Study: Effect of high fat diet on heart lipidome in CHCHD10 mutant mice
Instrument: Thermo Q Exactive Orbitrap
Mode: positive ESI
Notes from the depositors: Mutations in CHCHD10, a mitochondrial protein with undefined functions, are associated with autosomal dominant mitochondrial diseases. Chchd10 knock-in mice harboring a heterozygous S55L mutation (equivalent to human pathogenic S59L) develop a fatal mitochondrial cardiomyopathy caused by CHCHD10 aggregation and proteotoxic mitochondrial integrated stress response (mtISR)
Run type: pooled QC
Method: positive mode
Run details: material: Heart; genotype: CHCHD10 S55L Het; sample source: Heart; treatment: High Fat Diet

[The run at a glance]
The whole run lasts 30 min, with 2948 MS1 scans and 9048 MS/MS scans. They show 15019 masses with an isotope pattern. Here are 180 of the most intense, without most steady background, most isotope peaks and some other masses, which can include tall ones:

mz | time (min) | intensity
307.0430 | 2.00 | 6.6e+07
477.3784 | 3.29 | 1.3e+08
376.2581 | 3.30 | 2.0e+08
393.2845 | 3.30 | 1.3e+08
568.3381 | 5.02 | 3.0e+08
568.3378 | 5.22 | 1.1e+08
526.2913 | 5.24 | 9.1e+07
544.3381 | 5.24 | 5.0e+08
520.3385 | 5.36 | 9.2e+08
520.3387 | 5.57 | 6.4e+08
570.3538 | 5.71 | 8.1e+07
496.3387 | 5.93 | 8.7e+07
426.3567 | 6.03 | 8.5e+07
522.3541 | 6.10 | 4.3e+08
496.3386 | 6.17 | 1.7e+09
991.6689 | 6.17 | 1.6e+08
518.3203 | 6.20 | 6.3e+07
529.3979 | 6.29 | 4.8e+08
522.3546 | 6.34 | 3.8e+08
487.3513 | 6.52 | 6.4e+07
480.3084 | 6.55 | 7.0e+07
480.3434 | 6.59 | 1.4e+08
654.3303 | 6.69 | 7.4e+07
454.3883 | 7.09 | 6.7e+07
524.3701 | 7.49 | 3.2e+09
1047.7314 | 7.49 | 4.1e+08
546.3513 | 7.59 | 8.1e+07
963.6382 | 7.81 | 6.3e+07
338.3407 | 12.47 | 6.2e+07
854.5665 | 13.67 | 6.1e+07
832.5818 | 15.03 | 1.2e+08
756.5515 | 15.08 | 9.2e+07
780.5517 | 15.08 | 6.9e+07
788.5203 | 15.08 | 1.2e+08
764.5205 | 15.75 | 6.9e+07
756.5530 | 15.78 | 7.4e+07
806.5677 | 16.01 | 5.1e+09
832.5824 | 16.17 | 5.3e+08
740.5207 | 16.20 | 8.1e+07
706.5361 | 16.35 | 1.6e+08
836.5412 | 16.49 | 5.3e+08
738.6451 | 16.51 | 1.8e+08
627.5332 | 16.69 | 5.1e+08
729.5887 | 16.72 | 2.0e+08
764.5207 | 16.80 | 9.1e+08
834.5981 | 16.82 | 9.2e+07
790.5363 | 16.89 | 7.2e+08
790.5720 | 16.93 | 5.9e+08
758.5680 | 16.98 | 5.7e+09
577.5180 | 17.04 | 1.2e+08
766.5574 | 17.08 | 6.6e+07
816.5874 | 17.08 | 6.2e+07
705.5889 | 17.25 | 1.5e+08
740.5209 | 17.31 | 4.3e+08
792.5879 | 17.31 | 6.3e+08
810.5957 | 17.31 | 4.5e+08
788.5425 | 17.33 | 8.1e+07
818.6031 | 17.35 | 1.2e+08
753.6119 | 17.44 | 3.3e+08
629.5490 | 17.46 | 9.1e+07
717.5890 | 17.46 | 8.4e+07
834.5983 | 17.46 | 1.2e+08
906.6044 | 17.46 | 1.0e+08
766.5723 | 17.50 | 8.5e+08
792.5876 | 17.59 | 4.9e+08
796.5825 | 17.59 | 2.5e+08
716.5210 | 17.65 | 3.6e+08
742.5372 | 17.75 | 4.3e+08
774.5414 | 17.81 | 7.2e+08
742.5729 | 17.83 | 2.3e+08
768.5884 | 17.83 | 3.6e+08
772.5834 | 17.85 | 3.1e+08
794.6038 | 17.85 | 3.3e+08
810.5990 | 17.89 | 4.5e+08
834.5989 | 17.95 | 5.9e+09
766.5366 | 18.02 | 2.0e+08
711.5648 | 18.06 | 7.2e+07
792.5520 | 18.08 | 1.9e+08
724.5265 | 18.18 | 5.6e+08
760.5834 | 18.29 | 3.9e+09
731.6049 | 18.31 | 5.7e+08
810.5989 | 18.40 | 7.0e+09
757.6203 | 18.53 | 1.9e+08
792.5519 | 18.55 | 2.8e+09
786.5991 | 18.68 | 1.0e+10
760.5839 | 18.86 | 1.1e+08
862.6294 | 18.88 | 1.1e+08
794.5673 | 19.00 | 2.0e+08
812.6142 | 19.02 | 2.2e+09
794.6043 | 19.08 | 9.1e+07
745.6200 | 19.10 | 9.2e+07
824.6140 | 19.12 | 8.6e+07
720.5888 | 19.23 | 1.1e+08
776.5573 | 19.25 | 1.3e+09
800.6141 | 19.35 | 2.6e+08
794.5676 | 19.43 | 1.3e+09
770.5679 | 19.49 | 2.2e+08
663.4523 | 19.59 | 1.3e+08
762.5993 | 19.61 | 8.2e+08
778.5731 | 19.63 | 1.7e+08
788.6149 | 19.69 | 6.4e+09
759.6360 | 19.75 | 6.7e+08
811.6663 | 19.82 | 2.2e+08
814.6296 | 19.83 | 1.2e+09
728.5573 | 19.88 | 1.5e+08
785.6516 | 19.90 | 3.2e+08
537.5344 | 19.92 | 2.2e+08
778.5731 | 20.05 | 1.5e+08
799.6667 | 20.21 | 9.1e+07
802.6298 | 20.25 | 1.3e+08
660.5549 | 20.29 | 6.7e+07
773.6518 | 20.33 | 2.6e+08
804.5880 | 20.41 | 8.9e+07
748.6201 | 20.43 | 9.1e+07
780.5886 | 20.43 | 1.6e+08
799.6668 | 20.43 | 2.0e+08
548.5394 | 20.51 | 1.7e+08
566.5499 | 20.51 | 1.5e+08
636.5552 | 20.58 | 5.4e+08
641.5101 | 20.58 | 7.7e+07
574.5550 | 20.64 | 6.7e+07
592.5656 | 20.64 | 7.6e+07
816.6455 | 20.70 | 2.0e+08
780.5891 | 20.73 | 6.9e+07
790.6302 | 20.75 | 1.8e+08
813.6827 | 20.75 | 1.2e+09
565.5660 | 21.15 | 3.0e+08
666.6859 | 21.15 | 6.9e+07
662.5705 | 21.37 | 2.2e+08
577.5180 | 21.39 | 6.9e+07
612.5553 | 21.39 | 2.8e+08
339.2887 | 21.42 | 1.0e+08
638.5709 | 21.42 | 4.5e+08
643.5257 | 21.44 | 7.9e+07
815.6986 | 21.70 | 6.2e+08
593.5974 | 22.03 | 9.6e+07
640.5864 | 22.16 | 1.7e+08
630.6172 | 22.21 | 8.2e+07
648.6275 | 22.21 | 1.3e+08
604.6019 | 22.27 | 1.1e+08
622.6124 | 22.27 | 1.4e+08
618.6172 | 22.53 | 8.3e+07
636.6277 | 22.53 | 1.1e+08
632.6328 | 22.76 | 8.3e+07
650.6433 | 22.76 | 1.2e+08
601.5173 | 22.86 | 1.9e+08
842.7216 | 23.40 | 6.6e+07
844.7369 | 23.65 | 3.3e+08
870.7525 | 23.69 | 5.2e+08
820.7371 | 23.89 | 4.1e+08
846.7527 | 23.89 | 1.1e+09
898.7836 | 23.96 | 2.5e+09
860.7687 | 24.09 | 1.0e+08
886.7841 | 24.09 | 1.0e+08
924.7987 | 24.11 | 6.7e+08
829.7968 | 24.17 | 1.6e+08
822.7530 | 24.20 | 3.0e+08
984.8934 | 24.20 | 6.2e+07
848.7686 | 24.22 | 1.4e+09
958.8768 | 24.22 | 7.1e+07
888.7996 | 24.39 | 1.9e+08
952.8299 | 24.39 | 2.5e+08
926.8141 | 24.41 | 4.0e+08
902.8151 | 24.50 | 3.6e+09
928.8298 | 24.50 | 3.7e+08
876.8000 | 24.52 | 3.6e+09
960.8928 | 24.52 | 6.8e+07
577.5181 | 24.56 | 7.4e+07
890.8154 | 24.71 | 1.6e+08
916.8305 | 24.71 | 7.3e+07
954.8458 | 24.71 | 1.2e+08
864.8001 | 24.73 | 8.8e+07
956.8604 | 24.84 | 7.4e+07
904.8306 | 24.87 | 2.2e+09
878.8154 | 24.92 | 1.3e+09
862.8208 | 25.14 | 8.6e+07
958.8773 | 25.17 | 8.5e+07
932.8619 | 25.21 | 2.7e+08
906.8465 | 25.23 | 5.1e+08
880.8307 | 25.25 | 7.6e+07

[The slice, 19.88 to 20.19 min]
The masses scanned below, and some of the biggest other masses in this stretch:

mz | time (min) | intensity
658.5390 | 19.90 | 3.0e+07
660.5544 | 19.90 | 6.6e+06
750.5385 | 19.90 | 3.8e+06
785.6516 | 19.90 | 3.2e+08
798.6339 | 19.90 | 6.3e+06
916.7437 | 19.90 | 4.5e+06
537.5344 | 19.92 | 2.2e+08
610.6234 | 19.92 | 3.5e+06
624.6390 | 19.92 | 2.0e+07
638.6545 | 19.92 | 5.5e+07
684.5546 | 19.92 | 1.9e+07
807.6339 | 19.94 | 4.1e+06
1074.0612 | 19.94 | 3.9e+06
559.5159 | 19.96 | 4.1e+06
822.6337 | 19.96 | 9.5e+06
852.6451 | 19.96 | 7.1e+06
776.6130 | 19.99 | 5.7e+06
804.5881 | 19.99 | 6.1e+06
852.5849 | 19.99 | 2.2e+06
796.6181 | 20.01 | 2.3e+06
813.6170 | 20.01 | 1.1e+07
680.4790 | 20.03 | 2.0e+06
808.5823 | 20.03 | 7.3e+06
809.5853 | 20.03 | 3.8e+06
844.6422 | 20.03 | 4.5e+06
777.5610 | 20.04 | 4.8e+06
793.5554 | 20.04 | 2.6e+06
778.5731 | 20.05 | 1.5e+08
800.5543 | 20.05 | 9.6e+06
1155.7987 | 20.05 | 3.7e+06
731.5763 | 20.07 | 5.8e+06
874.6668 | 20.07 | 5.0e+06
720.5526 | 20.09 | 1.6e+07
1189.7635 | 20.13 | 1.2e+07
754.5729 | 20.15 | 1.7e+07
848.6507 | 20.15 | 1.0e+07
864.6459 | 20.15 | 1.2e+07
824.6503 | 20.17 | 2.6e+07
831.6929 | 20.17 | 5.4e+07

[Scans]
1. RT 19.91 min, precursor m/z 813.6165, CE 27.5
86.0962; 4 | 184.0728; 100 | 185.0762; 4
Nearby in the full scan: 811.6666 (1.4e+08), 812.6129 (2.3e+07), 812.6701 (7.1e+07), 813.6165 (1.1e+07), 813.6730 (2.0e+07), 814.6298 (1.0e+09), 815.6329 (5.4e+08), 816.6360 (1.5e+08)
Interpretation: [M+H]+ of PC 38:3, C46H86NO8P. The selected precursor is its M+1 isotope peak. The spectrum may be mixed.

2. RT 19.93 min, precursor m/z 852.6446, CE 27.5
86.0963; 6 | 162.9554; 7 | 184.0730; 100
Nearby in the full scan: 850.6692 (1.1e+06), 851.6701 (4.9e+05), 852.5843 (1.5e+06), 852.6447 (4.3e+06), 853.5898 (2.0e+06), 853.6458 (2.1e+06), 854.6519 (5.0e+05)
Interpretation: Best ion formula, uncertain: C49H91NO8P+.
Peaks: 86.0963 C5H12N+

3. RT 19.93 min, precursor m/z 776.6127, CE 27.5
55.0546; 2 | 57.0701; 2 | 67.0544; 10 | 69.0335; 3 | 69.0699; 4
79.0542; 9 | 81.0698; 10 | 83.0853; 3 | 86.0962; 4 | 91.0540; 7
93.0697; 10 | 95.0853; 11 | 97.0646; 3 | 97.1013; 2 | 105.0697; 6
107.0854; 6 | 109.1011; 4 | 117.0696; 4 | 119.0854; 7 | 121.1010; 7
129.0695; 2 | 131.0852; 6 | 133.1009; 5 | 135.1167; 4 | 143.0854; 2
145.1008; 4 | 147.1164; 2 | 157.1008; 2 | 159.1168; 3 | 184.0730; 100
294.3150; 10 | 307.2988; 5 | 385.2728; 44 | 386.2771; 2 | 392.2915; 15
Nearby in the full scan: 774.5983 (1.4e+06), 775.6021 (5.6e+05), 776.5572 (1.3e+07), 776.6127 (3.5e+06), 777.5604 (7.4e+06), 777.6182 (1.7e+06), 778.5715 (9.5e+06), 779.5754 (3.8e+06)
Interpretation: Best ion formula, uncertain: C43H87NO8P+. The spectrum may be mixed.
Peaks: 392.2915 C20H43NO4P+; 385.2728 C25H37O3+; 307.2988 C21H39O+; 294.3150 C20H40N+; 145.1008 C11H13+; 133.1009 C10H13+; 131.0852 C10H11+; 121.1010 C9H13+; 119.0854 C9H11+; 109.1011 C8H13+; 107.0854 C8H11+; 105.0697 C8H9+; 95.0853 C7H11+; 93.0697 C7H9+; 91.0540 C7H7+; 81.0698 C6H9+; 79.0542 C6H7+; 67.0544 C5H7+

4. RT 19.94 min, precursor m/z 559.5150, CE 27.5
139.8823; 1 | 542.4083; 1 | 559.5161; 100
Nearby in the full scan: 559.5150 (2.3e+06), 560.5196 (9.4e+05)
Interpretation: Composition C34H68N2NaO2+; not identified further. Another ion of the same compound would help confirm this.

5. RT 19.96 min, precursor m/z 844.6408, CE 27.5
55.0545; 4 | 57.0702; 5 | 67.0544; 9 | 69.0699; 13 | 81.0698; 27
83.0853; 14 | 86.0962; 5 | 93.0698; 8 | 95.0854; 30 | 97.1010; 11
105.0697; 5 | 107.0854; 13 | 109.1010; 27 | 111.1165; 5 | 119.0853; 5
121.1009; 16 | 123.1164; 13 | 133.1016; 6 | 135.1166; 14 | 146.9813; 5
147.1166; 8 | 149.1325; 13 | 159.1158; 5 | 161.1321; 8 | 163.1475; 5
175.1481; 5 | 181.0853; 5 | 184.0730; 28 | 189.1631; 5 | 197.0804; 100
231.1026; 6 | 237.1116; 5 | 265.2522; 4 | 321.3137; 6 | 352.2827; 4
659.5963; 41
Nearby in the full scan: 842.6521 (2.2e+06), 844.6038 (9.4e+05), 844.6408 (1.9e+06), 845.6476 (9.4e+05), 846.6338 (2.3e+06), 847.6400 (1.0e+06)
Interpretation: Fragments with one fitting formula: 163.1475 C12H19+, 161.1321 C12H17+, 149.1325 C11H17+, 147.1166 C11H15+, 135.1166 C10H15+, 133.1016 C10H13+, 123.1164 C9H15+, 121.1009 C9H13+, 111.1165 C8H15+, 109.1010 C8H13+, 107.0854 C8H11+, 97.1010 C7H13+, 95.0854 C7H11+, 93.0698 C7H9+, 83.0853 C6H11+, 81.0698 C6H9+, 69.0699 C5H9+, 67.0544 C5H7+.

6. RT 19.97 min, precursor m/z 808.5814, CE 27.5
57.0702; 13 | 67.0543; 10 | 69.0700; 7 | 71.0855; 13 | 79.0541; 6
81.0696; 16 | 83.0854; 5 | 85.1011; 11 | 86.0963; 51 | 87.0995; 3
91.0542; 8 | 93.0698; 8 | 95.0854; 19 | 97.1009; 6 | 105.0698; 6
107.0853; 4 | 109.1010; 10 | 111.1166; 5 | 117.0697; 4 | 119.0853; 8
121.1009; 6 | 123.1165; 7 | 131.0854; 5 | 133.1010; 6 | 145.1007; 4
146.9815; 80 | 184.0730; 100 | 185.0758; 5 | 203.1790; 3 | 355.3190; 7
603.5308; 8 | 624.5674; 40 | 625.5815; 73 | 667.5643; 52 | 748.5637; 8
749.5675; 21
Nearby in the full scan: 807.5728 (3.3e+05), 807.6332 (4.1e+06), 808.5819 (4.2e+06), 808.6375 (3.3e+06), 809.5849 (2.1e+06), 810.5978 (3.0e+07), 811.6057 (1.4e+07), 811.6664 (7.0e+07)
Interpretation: Composition C46H83NO8P+; not identified further. This scan alone may not settle the call.
Peaks: 748.5637 C44H79NO6P+ loss of C2H4O2; 667.5643 C44H75O4+; 355.3190 C22H43O3+; 145.1007 C11H13+; 133.1010 C10H13+; 131.0854 C10H11+; 123.1165 C9H15+; 121.1009 C9H13+; 119.0853 C9H11+; 117.0697 C9H9+; 111.1166 C8H15+; 109.1010 C8H13+; 105.0698 C8H9+; 97.1009 C7H13+; 95.0854 C7H11+; 93.0698 C7H9+; 91.0542 C7H7+; 86.0963 C5H12N+; 85.1011 C6H13+; 83.0854 C6H11+; 81.0696 C6H9+; 79.0541 C6H7+; 71.0855 C5H11+; 69.0700 C5H9+; 67.0543 C5H7+; 57.0702 C4H9+

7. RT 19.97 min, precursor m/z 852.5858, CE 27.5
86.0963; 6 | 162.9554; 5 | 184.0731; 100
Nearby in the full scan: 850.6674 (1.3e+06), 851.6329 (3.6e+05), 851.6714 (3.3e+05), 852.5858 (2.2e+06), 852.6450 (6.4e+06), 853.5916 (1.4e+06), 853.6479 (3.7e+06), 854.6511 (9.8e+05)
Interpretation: Probably PC 38:2, C46H88NO8P, as [M+K]+. Another ion of the same compound would help confirm this. The spectrum may be mixed.
Peaks: 162.9554 C2H5KO4P+; 86.0963 C5H12N+

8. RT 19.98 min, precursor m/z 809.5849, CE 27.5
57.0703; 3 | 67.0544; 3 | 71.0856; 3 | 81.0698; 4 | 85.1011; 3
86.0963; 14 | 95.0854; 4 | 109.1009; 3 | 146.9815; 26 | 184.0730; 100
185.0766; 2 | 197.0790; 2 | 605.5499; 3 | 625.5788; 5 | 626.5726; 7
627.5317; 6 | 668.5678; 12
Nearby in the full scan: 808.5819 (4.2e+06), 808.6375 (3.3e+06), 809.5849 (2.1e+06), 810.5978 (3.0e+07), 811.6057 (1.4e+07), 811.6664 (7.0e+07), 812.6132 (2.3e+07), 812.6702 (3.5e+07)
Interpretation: Composition C46H83NO8P+; not identified further. The selected precursor is its M+1 isotope peak.

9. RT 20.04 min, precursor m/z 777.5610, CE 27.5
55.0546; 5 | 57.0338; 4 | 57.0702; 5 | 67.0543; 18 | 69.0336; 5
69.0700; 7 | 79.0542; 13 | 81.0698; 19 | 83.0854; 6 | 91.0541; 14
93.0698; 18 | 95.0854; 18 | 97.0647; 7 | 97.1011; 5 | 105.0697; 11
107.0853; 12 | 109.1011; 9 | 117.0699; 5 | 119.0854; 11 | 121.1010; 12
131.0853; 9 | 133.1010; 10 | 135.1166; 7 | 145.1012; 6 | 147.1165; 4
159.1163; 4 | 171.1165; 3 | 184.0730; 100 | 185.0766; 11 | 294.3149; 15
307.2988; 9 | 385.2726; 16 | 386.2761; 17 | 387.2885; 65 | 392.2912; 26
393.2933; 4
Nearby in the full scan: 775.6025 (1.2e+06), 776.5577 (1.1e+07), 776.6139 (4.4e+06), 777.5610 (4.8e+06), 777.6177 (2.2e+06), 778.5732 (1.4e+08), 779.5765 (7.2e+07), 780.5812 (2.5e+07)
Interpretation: Best ion formula, uncertain: C45H79NO7P+. Likely class: Glycerophospholipids. The selected precursor is its M+1 isotope peak.

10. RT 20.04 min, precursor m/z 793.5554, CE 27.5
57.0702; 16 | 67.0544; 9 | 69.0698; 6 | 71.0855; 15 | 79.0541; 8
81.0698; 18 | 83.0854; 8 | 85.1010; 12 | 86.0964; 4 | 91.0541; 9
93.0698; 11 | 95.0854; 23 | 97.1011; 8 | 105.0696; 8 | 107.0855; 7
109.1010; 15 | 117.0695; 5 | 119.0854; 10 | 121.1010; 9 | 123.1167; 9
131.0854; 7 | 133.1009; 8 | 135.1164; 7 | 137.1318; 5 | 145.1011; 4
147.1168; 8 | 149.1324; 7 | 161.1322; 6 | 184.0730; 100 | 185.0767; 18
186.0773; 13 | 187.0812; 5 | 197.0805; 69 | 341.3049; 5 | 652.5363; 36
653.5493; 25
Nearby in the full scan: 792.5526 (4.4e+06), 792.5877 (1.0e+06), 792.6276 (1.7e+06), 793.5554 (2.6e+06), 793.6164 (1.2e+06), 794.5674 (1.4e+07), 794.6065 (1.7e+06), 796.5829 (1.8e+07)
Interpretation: Best ion formula, uncertain: C45H79NO8P+. The selected precursor is its M+1 isotope peak.

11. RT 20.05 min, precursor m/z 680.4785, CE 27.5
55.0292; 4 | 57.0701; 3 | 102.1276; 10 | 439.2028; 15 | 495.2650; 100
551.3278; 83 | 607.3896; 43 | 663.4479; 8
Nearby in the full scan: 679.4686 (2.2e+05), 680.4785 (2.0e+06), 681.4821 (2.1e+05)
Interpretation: Tentatively Tris(2,4-di-tert-butylphenyl)phosphate, CC(C)(C)c1ccc(OP(=O)(Oc2ccc(C(C)(C)C)cc2C(C)(C)C)Oc2ccc(C(C)(C)C)cc2C(C)(C)C)c(C(C)(C)C)c1 (C42H63O4P, [M+NH4]+). Likely class: Organic phosphoric acids and derivatives.
Ranked candidates for C42H63O4P [M+NH4]+: Tris(2,4-di-tert-butylphenyl)phosphate, CC(C)(C)c1ccc(OP(=O)(Oc2ccc(C(C)(C)C)cc2C(C)(C)C)Oc2ccc(C(C)(C)C)cc2C(C)(C)C)c(C(C)(C)C)c1: 68%; tris(3,5-ditert-butylphenyl) phosphate, CC(C)(C)c1cc(OP(=O)(Oc2cc(C(C)(C)C)cc(C(C)(C)C)c2)Oc2cc(C(C)(C)C)cc(C(C)(C)C)c2)cc(C(C)(C)C)c1: 4%; something else: 28%
Peaks: 607.3896 C38H56O4P+ loss of C4H11N; 551.3278 C34H48O4P+; 495.2650 C30H40O4P+; 439.2028 C26H32O4P+

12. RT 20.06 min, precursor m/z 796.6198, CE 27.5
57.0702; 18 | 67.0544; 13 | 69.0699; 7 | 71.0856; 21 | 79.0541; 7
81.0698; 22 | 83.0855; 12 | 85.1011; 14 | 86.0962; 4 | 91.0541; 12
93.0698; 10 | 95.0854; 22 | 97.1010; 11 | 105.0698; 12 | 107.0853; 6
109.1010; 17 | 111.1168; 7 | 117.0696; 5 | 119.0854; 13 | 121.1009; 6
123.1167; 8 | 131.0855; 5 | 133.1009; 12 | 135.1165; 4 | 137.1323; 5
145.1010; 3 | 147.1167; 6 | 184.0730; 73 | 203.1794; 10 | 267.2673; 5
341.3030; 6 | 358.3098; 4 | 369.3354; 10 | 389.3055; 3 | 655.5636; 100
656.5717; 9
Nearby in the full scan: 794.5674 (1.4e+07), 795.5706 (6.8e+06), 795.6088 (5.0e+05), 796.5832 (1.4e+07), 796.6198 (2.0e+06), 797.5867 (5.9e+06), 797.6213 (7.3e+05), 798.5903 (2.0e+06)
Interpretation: Best ion formula, uncertain: C46H87NO7P+. The spectrum may be mixed.
Peaks: 656.5717 C39H79NO4P+; 655.5636 C43H75O4+; 369.3354 C23H45O3+; 267.2673 C18H35O+; 203.1794 C15H23+; 147.1167 C11H15+; 137.1323 C10H17+; 133.1009 C10H13+; 131.0855 C10H11+; 123.1167 C9H15+; 121.1009 C9H13+; 119.0854 C9H11+; 117.0696 C9H9+; 111.1168 C8H15+; 109.1010 C8H13+; 107.0853 C8H11+; 105.0698 C8H9+; 97.1010 C7H13+; 95.0854 C7H11+; 93.0698 C7H9+; 91.0541 C7H7+; 85.1011 C6H13+; 83.0855 C6H11+; 81.0698 C6H9+; 79.0541 C6H7+; 71.0856 C5H11+; 69.0699 C5H9+; 67.0544 C5H7+; 57.0702 C4H9+

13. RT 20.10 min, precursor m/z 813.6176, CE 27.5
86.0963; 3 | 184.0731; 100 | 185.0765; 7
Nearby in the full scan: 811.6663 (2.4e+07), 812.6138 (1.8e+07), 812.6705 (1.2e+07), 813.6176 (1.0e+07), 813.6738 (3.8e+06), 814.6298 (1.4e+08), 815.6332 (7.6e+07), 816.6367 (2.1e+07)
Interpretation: [M+H]+ of PC 38:3, C46H86NO8P. The selected precursor is its M+1 isotope peak.

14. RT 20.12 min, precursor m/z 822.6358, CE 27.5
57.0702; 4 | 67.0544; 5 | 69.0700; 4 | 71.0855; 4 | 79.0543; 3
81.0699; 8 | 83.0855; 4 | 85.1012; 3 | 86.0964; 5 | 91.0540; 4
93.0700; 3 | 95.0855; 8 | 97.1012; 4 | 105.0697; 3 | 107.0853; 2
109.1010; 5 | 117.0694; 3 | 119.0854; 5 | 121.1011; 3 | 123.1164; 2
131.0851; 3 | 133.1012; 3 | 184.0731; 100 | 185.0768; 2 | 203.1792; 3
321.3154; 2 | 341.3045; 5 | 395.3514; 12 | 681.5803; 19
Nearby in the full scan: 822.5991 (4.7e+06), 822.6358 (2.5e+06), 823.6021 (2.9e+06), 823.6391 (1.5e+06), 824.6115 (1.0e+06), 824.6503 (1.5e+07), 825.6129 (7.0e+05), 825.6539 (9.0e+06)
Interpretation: Probably PC O-40:5, C48H88NO7P, as [M+H]+. The spectrum may be mixed.
Peaks: 395.3514 C25H47O3+; 341.3045 C21H41O3+; 119.0854 C9H11+; 109.1010 C8H13+; 97.1012 C7H13+; 95.0855 C7H11+; 91.0540 C7H7+; 86.0964 C5H12N+; 83.0855 C6H11+; 81.0699 C6H9+; 71.0855 C5H11+; 69.0700 C5H9+; 67.0544 C5H7+; 57.0702 C4H9+

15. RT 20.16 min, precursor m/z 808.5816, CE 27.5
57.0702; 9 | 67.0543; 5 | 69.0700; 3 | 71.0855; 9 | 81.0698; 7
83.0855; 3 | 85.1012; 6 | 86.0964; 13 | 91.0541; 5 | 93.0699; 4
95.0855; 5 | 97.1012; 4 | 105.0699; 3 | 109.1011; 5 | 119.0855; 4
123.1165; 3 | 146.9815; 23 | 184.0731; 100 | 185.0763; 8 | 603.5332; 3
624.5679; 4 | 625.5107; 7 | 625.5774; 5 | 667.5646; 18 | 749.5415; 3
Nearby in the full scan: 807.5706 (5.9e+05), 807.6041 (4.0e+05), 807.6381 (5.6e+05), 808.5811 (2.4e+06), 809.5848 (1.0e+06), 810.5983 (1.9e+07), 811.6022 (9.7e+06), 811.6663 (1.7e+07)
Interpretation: Best ion formula, uncertain: C44H84NNaO8P+.
Peaks: 625.5774 C39H77O5+; 624.5679 C40H75NNaO2+; 146.9815 C2H5NaO4P+; 119.0855 C9H11+; 109.1011 C8H13+; 95.0855 C7H11+; 91.0541 C7H7+; 86.0964 C5H12N+; 85.1012 C6H13+; 81.0698 C6H9+; 71.0855 C5H11+; 67.0543 C5H7+; 57.0702 C4H9+

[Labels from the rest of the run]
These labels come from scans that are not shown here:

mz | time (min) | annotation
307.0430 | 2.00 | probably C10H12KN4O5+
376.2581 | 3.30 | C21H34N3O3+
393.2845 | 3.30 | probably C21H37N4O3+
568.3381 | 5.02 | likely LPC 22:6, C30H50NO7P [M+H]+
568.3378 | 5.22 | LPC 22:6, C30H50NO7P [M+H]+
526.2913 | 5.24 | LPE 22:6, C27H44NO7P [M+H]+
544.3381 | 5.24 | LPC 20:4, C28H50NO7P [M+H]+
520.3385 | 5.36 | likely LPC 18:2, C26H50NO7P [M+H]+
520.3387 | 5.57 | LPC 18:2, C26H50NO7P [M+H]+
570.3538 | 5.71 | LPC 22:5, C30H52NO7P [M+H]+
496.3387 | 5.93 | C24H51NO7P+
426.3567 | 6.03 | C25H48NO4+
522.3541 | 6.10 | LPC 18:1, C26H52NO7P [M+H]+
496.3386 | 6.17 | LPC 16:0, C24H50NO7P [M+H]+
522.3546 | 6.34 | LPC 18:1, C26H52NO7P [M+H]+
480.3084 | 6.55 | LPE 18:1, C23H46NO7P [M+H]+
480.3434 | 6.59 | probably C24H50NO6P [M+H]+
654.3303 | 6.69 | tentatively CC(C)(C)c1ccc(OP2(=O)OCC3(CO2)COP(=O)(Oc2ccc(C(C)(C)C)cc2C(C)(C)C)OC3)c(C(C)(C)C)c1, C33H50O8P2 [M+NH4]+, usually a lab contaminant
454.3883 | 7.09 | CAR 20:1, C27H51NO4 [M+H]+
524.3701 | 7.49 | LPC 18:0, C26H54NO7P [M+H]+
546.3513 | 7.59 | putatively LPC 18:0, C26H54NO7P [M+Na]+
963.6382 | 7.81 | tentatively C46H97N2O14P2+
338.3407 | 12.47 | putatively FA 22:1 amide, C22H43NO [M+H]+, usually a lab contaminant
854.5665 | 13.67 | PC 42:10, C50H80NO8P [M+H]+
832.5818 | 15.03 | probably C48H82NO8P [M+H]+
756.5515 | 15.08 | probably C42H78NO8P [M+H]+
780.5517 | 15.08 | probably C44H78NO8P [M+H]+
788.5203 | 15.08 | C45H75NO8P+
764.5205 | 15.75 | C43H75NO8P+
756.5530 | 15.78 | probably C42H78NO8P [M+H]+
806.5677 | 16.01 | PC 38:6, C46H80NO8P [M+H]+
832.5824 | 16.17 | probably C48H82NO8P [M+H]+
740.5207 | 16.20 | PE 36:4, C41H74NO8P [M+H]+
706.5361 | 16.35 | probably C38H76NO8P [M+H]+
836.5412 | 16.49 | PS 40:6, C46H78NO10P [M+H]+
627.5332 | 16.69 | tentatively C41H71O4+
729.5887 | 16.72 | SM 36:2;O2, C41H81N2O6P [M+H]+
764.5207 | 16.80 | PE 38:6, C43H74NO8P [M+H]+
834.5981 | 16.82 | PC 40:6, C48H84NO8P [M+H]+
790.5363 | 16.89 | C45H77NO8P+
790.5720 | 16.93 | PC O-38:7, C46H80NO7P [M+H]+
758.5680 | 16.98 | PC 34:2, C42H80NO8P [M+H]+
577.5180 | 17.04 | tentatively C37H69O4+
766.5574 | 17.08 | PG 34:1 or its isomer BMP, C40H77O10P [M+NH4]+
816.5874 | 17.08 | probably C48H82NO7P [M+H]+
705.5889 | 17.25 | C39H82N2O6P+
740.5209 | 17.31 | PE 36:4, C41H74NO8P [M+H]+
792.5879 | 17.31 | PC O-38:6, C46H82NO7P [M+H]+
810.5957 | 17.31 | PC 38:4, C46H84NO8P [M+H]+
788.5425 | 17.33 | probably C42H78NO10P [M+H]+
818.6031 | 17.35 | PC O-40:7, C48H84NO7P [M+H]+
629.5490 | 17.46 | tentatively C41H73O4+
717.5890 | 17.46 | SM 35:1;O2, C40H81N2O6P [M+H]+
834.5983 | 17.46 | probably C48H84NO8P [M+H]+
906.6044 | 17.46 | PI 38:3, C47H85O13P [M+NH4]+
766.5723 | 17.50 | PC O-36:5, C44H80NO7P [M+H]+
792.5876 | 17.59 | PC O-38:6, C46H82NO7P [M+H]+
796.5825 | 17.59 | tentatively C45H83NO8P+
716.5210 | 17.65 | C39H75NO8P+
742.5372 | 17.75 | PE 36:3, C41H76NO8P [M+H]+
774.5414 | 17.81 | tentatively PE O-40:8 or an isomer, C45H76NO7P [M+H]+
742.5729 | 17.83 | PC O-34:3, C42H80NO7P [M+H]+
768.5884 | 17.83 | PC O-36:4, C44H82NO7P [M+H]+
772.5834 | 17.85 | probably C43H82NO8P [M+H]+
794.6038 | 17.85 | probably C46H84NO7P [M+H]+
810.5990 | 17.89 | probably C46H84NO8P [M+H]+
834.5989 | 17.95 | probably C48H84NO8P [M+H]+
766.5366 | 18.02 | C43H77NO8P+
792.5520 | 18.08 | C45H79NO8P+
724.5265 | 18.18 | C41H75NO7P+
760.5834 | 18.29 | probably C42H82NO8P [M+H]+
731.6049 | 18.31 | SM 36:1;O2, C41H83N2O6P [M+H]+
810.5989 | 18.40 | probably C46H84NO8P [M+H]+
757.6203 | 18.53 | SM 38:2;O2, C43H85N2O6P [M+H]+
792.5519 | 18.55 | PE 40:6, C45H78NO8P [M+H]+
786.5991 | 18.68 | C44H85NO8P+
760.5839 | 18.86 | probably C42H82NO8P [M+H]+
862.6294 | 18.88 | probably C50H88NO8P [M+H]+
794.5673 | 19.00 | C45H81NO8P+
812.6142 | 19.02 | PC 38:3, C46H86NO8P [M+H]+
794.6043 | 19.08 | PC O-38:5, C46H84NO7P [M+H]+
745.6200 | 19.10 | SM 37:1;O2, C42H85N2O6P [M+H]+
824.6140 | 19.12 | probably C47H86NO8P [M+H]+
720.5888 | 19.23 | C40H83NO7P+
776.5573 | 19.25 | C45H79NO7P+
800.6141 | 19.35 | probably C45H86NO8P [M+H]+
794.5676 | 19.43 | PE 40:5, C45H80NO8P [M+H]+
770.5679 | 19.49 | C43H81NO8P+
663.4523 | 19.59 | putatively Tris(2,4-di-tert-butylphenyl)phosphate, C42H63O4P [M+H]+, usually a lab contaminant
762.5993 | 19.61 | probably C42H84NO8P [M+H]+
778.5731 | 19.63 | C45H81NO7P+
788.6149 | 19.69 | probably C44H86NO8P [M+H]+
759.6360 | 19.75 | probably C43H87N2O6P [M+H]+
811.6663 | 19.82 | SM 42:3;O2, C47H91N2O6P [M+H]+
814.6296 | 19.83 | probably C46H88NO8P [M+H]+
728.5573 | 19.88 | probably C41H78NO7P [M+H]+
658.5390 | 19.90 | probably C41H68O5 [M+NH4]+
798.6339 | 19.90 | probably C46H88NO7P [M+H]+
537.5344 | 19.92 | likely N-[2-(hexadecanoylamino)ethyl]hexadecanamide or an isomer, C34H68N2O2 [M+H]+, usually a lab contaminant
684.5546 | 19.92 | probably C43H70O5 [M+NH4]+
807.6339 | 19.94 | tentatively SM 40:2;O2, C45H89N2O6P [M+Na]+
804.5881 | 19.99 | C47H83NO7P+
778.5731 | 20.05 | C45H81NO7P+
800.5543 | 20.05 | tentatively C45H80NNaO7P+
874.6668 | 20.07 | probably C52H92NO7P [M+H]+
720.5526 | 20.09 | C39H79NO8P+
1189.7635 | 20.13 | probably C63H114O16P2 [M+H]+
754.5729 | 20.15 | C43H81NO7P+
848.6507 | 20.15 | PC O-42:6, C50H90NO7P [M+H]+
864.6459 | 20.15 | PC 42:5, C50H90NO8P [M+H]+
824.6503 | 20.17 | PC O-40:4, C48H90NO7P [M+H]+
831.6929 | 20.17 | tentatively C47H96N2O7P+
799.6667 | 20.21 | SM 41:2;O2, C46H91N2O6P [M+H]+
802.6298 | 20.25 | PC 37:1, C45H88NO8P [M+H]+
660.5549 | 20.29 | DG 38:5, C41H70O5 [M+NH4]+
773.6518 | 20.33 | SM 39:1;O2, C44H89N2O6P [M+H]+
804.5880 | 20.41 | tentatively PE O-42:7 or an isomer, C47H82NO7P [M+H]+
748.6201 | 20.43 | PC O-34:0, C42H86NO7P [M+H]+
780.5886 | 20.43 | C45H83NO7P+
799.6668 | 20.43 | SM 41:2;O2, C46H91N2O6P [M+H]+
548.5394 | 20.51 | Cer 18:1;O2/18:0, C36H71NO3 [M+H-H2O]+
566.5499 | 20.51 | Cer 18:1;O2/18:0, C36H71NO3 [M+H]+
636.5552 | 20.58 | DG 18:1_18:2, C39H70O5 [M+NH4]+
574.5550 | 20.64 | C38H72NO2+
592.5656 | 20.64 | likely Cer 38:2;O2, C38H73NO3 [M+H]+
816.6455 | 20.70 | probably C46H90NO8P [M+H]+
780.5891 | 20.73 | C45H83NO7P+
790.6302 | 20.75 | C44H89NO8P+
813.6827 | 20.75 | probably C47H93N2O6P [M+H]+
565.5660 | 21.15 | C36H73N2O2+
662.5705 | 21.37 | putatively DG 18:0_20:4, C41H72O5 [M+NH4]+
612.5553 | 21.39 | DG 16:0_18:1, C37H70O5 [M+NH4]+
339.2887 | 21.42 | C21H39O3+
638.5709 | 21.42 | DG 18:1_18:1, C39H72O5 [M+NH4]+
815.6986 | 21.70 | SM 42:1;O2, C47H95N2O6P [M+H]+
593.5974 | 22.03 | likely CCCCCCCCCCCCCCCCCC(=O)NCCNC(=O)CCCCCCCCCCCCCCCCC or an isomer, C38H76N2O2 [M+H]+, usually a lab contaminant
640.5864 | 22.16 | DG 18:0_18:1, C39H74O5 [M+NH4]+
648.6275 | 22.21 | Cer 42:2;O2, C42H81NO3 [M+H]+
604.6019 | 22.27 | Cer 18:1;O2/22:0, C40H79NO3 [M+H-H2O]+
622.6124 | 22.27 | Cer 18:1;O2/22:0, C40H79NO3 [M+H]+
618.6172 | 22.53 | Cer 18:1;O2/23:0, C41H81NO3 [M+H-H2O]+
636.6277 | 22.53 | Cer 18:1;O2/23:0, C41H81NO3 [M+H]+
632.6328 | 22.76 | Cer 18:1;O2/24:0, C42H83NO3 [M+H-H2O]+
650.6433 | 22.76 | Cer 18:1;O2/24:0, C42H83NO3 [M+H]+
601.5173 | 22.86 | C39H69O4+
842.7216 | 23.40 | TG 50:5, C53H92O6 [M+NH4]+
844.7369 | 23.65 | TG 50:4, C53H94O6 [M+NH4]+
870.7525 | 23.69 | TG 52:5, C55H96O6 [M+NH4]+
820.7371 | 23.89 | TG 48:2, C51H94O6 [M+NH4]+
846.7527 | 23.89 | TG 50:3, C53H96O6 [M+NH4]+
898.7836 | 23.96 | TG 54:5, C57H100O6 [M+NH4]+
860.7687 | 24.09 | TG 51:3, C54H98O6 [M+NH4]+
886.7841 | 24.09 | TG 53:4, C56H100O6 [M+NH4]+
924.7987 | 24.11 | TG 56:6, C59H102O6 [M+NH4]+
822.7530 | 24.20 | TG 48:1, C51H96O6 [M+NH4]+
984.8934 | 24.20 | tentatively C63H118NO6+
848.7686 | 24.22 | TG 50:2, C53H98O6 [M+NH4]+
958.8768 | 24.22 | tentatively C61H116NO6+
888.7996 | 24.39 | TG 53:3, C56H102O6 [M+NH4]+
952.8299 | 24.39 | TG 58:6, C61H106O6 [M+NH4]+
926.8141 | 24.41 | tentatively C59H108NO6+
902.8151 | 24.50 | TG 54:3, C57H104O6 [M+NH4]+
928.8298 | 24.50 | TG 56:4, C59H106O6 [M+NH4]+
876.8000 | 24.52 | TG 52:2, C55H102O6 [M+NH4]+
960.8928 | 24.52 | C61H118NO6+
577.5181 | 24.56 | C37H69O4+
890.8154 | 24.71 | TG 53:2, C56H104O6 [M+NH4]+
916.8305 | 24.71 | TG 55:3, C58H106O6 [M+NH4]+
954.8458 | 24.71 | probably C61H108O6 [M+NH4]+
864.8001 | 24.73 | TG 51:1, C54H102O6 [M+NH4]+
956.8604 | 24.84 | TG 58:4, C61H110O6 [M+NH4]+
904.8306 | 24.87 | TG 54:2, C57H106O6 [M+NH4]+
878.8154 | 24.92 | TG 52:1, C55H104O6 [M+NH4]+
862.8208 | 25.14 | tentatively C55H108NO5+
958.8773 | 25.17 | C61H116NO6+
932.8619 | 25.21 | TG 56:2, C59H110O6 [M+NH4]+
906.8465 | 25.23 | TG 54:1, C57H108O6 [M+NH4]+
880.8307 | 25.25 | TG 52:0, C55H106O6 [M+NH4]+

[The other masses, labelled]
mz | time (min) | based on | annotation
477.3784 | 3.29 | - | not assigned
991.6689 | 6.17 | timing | probably [2M+H]+ of the molecule that gives 496.3386 (LPC 16:0)
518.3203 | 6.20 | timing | probably [M+Na]+ of the molecule that gives 496.3386 (LPC 16:0)
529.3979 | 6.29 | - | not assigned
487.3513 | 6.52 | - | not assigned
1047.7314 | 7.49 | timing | probably [2M+H]+ of the molecule that gives 524.3701 (LPC 18:0)
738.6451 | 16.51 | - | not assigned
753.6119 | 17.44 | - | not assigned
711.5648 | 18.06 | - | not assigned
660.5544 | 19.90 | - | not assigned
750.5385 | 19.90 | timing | probably [M+Na]+ of the molecule that gives 728.5573 (C41H78NO7P)
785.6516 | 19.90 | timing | probably [M+H]+ of the molecule that gives 807.6339 (tentatively SM 40:2;O2)
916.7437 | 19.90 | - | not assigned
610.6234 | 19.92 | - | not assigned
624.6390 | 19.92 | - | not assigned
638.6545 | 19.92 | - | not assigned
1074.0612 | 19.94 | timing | probably [2M+H]+ of the molecule that gives 537.5344 (likely N-[2-(hexadecanoylamino)ethyl]hexadecanamide or an isomer), usually a lab contaminant
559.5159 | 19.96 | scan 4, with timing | probably [M+Na]+ of the molecule that gives 537.5344 (likely N-[2-(hexadecanoylamino)ethyl]hexadecanamide or an isomer), usually a lab contaminant
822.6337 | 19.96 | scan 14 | likely PC O-40:5, C48H88NO7P [M+H]+ (the spectrum may be mixed)
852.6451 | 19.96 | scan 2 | tentatively C49H91NO8P+
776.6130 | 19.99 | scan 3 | tentatively C43H87NO8P+ (the spectrum may be mixed)
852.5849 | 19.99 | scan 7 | likely PC 38:2, C46H88NO8P [M+K]+ (the spectrum may be mixed)
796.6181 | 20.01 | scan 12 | tentatively C46H87NO7P+ (the spectrum may be mixed)
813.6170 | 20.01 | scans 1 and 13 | perhaps an isotope peak of C46H87NO8P+
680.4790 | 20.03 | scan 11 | tentatively Tris(2,4-di-tert-butylphenyl)phosphate, C42H63O4P [M+NH4]+, usually a lab contaminant
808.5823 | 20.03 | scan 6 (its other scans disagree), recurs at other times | probably C46H83NO8P+ (perhaps background, or a peak's tail)
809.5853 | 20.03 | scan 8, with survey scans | probably an isotope peak of 808.5823
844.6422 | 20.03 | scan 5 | not assigned
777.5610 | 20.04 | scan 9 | perhaps an isotope peak of C45H79NO7P+
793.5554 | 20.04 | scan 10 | perhaps an isotope peak of C45H79NO8P+
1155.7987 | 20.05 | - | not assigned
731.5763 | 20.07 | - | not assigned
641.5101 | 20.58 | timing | probably [M+Na]+ of the molecule that gives 636.5552 (DG 18:1_18:2)
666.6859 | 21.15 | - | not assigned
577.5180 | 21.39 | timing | probably [M+H-H2O]+ of the molecule that gives 612.5553 (DG 16:0_18:1)
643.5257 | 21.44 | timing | probably [M+Na]+ of the molecule that gives 638.5709 (DG 18:1_18:1)
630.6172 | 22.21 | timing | probably [M+H-H2O]+ of the molecule that gives 648.6275 (Cer 42:2;O2)
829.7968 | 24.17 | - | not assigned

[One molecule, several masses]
- At 6.17 min, 3 masses probably come from one molecule, LPC 16:0 (C24H50NO7P): 496.3386 [M+H]+, 518.3203 [M+Na]+ and 991.6689 [2M+H]+.
- At 7.49 min, 2 masses probably come from one molecule, LPC 18:0 (C26H54NO7P): 524.3701 [M+H]+ and 1047.7314 [2M+H]+.
- At 19.88 min, 2 masses probably come from one molecule, C41H78NO7P: 728.5573 [M+H]+ and 750.5385 [M+Na]+.
- At 19.92 min, 3 masses probably come from one molecule, likely N-[2-(hexadecanoylamino)ethyl]hexadecanamide or an isomer (C34H68N2O2), usually a lab contaminant: 537.5344 [M+H]+, 559.5159 [M+Na]+ and 1074.0612 [2M+H]+.
- At 19.94 min, 2 masses probably come from one molecule, tentatively SM 40:2;O2 (C45H89N2O6P): 807.6339 [M+Na]+ and 785.6516 [M+H]+.
- At 20.58 min, 2 masses probably come from one molecule, DG 18:1_18:2 (C39H70O5): 636.5552 [M+NH4]+ and 641.5101 [M+Na]+.
- At 21.39 min, 2 masses probably come from one molecule, DG 16:0_18:1 (C37H70O5): 612.5553 [M+NH4]+ and 577.5180 [M+H-H2O]+.
- At 21.42 min, 2 masses probably come from one molecule, DG 18:1_18:1 (C39H72O5): 638.5709 [M+NH4]+ and 643.5257 [M+Na]+.
- At 22.21 min, 2 masses probably come from one molecule, Cer 42:2;O2 (C42H81NO3): 648.6275 [M+H]+ and 630.6172 [M+H-H2O]+.